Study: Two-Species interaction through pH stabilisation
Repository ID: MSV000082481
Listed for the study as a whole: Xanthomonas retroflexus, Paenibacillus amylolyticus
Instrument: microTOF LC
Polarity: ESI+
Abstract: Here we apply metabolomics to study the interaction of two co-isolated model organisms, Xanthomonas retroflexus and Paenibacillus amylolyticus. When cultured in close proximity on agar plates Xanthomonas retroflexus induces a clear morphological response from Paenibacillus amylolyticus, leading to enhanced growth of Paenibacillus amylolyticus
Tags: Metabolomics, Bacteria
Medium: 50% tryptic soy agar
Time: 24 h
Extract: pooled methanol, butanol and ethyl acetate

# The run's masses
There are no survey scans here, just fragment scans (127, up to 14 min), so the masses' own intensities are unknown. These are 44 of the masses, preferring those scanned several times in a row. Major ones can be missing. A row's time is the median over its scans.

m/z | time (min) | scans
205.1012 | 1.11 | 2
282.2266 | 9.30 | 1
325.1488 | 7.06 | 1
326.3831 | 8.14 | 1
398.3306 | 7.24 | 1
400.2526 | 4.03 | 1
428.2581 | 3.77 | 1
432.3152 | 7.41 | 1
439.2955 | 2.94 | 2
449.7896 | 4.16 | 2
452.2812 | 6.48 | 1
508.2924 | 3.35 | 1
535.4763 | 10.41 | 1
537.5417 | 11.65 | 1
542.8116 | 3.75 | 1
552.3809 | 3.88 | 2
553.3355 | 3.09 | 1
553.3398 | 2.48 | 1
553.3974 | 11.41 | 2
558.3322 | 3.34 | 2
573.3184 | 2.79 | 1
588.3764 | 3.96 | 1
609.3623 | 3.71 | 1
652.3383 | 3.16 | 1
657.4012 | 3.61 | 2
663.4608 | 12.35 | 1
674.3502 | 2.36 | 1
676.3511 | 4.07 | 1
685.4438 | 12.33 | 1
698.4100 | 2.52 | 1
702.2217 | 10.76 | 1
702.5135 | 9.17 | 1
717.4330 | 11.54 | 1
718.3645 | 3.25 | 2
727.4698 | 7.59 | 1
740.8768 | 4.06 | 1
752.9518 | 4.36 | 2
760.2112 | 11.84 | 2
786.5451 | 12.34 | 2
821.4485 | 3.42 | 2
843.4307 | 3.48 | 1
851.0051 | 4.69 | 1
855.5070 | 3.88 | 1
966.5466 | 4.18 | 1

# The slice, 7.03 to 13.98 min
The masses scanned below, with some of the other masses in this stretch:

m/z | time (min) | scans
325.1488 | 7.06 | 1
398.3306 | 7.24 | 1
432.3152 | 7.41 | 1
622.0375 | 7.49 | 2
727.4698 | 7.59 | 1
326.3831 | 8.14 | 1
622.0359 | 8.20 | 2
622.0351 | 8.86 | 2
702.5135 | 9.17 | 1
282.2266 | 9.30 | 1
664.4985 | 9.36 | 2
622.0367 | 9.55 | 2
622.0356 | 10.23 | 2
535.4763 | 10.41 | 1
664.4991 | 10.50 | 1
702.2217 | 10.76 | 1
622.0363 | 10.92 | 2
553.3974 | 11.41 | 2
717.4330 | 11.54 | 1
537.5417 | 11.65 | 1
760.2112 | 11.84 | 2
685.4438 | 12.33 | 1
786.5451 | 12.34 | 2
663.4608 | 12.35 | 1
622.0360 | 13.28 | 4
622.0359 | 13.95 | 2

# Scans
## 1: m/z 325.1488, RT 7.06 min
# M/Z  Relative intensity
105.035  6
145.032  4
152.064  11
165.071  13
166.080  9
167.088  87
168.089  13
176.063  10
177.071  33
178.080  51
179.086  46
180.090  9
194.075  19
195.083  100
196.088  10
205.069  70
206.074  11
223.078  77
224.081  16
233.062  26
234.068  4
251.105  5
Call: Ion C20H21O4+, likely [M+H]+ of C20H20O4; structure open. Confidence 0.86.
Structure candidates for C20H20O4 [M+H]+, most likely first: 34% diethyl (E)-2,3-diphenylbut-2-enedioate, CCOC(=O)C(=C(C(=O)OCC)c1ccccc1)c1ccccc1; 66% not listed
Fragment ions: 105.035 = C7H5O+; 165.071 = C13H9+ (loss of C7H12O4); 167.088 = C13H11+ (loss of C7H10O4); 177.071 = C14H9+ (loss of C6H12O4); 179.086 = C14H11+ (loss of C6H10O4); 195.083 = C14H11O+ (loss of C6H10O3); 223.078 = C15H11O2+ (loss of C5H10O2); 251.105 = C17H15O2+ (loss of C3H6O2)

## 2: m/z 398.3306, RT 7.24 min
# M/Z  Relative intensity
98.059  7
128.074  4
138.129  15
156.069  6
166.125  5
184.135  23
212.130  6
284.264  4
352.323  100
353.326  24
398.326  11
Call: Ion formula probably C23H44NO4+. Confidence 0.75.
Fragment ions: 98.059 = C5H8NO+; 138.129 = C9H16N+; 166.125 = C10H16NO+; 184.135 = C10H18NO2+; 212.130 = C11H18NO3+ (loss of C12H26O); 352.323 = C22H42NO2+ (loss of CH2O2); 398.326 = precursor

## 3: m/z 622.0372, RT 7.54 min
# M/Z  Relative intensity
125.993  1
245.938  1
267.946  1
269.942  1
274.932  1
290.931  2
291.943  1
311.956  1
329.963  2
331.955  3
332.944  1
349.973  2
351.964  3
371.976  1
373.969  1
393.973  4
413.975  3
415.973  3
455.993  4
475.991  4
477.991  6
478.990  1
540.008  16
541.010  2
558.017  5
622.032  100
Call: Reads as inorganic or metal-containing ion. This scan alone may not settle the call. Confidence 0.78.

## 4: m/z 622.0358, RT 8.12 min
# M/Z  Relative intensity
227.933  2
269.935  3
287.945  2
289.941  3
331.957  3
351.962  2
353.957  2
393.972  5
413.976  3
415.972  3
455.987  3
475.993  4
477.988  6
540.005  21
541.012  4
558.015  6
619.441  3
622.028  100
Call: Reads as inorganic or metal-containing ion. This scan alone may not settle the call. Confidence 0.71.

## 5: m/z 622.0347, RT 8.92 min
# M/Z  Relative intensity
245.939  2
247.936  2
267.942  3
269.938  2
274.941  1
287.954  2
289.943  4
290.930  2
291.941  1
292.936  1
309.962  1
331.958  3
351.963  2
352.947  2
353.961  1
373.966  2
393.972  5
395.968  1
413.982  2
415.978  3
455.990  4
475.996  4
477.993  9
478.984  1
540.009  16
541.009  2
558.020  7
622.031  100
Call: Reads as inorganic or metal-containing ion. This scan alone may not settle the call. Confidence 0.69.

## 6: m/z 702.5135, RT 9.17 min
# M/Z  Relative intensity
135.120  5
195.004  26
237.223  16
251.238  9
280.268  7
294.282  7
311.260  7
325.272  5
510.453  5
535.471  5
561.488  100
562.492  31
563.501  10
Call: Ion formula probably C38H73NO8P+. This scan alone may not settle the call. Confidence 0.57.
Fragment ions: 237.223 = C16H29O+; 251.238 = C17H31O+; 280.268 = C18H34NO+; 294.282 = C19H36NO+; 311.260 = C19H35O3+; 325.272 = C20H37O3+; 510.453 = C31H60NO4+ (loss of C7H13O4P); 561.488 = C36H65O4+ (loss of C2H8NO4P)

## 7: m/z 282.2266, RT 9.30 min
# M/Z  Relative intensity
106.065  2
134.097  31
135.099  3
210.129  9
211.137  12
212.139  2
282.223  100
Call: Ion formula probably C17H32NS+. Confidence 0.58.
Fragment ions: 106.065 = C7H8N+; 134.097 = C9H12N+

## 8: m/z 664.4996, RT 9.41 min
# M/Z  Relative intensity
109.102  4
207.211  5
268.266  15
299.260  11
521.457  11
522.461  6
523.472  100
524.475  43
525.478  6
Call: Tentatively the lipid PE 30:0 (C35H70NO8P, [M+H]+). This scan alone may not settle the call. Confidence 0.59.
Fragment ions: 109.102 = C8H13+; 207.211 = C15H27+; 268.266 = C17H34NO+; 299.260 = C18H35O3+; 523.472 = C33H63O4+ (loss of C2H8NO4P)

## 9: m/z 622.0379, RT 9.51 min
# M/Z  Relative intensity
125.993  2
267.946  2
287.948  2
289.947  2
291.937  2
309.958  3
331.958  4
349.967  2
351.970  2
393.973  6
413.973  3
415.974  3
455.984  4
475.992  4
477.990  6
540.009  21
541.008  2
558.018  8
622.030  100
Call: Reads as inorganic or metal-containing ion. This scan alone may not settle the call. Confidence 0.78.

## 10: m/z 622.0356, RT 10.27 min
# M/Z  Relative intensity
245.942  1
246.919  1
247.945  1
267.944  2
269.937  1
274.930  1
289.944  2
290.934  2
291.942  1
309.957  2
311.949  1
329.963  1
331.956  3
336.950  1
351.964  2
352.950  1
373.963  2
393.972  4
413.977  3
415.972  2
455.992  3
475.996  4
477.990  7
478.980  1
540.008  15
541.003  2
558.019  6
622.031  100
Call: Reads as inorganic or metal-containing ion. This scan alone may not settle the call. Confidence 0.76.

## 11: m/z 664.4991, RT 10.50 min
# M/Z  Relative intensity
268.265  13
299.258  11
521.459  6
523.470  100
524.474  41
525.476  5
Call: Tentatively the lipid PE 30:0 (C35H70NO8P, [M+H]+). This scan alone may not settle the call. Confidence 0.58.
Fragment ions: 268.265 = C17H34NO+; 299.258 = C18H35O3+; 521.459 = C33H61O4+

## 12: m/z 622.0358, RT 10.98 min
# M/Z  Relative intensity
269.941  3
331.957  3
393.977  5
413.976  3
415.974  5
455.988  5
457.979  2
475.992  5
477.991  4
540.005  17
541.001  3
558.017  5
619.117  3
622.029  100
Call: Reads as inorganic or metal-containing ion. This scan alone may not settle the call. Confidence 0.76.

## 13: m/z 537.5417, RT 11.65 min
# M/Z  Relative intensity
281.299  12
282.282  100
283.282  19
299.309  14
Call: [M+H]+ of C34H68N2O2; a weak lead is N-[2-(hexadecanoylamino)ethyl]hexadecanamide, CCCCCCCCCCCCCCCC(=O)NCCNC(=O)CCCCCCCCCCCCCCC or something close to it. Confidence 0.68. Class: Fatty Acyls.
Fragment ions: 281.299 = C18H37N2+; 282.282 = C18H36NO+; 299.309 = C18H39N2O+

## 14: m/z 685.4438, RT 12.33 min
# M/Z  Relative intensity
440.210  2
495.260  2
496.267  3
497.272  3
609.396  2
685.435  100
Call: Ion formula probably C42H63NaO4P+. Another ion of the same compound would help confirm this.

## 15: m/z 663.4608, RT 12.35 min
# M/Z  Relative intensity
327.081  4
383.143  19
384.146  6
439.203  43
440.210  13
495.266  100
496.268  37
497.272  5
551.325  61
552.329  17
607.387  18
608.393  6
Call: [M+H]+ of C42H63O4P, probably Tris(2,4-di-tert-butylphenyl)phosphate, CC(C)(C)c1ccc(OP(=O)(Oc2ccc(C(C)(C)C)cc2C(C)(C)C)Oc2ccc(C(C)(C)C)cc2C(C)(C)C)c(C(C)(C)C)c1. Confidence 0.84. Class: Organic phosphoric acids and derivatives.
Structure candidates for C42H63O4P [M+H]+, most likely first: 84% Tris(2,4-di-tert-butylphenyl)phosphate, CC(C)(C)c1ccc(OP(=O)(Oc2ccc(C(C)(C)C)cc2C(C)(C)C)Oc2ccc(C(C)(C)C)cc2C(C)(C)C)c(C(C)(C)C)c1; 16% not listed
Fragment ions: 383.143 = C22H24O4P+; 439.203 = C26H32O4P+; 495.266 = C30H40O4P+ (loss of C12H24); 551.325 = C34H48O4P+ (loss of C8H16); 607.387 = C38H56O4P+ (loss of C4H8)

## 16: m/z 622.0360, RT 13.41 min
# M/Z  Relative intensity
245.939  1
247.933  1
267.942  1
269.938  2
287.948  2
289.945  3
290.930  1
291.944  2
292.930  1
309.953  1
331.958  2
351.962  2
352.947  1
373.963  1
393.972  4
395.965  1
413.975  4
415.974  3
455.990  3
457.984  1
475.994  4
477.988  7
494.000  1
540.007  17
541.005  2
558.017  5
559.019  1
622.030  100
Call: Reads as inorganic or metal-containing ion. This scan alone may not settle the call. Confidence 0.74.

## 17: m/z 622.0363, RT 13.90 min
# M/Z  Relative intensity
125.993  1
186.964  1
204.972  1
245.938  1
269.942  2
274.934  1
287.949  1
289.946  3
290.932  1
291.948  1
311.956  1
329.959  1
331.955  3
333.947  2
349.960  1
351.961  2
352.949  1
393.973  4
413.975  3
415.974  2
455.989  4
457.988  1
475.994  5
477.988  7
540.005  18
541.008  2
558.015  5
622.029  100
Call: Reads as inorganic or metal-containing ion. This scan alone may not settle the call. Confidence 0.69.

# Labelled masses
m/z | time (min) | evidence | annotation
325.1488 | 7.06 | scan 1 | probably C20H20O4 [M+H]+
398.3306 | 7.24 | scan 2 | tentatively C23H44NO4+
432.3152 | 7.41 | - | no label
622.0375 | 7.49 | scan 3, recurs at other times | probably an inorganic or metal-containing ion (perhaps background, or a peak's tail)
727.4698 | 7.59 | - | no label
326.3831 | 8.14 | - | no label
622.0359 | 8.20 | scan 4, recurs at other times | probably an inorganic or metal-containing ion (perhaps background, or a peak's tail)
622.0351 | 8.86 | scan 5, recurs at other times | probably an inorganic or metal-containing ion (perhaps background, or a peak's tail)
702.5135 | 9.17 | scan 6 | tentatively C38H73NO8P+
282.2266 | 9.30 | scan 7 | tentatively C17H32NS+
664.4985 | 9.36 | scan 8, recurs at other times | tentatively PE 30:0, C35H70NO8P [M+H]+ (perhaps background, or a peak's tail)
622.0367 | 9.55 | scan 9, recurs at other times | probably an inorganic or metal-containing ion (perhaps background, or a peak's tail)
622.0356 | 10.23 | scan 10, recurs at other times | probably an inorganic or metal-containing ion (perhaps background, or a peak's tail)
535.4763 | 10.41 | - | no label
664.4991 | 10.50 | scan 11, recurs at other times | tentatively PE 30:0, C35H70NO8P [M+H]+ (perhaps background, or a peak's tail)
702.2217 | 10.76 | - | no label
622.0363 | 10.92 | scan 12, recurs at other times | probably an inorganic or metal-containing ion (perhaps background, or a peak's tail)
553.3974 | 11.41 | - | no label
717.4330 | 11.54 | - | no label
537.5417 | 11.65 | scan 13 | tentatively N-[2-(hexadecanoylamino)ethyl]hexadecanamide or an isomer, C34H68N2O2 [M+H]+, usually a lab contaminant
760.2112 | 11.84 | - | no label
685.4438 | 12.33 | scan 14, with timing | probably [M+Na]+ of the molecule that gives 663.4608 (likely Tris(2,4-di-tert-butylphenyl)phosphate), usually a lab contaminant
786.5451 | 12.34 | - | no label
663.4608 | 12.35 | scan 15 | likely Tris(2,4-di-tert-butylphenyl)phosphate, C42H63O4P [M+H]+, usually a lab contaminant
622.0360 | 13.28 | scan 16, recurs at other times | probably an inorganic or metal-containing ion (perhaps background, or a peak's tail)
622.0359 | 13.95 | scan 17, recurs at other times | probably an inorganic or metal-containing ion (perhaps background, or a peak's tail)

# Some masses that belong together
- At 12.35 min, 2 masses probably come from one molecule, likely Tris(2,4-di-tert-butylphenyl)phosphate (C42H63O4P), usually a lab contaminant: 663.4608 [M+H]+ and 685.4438 [M+Na]+.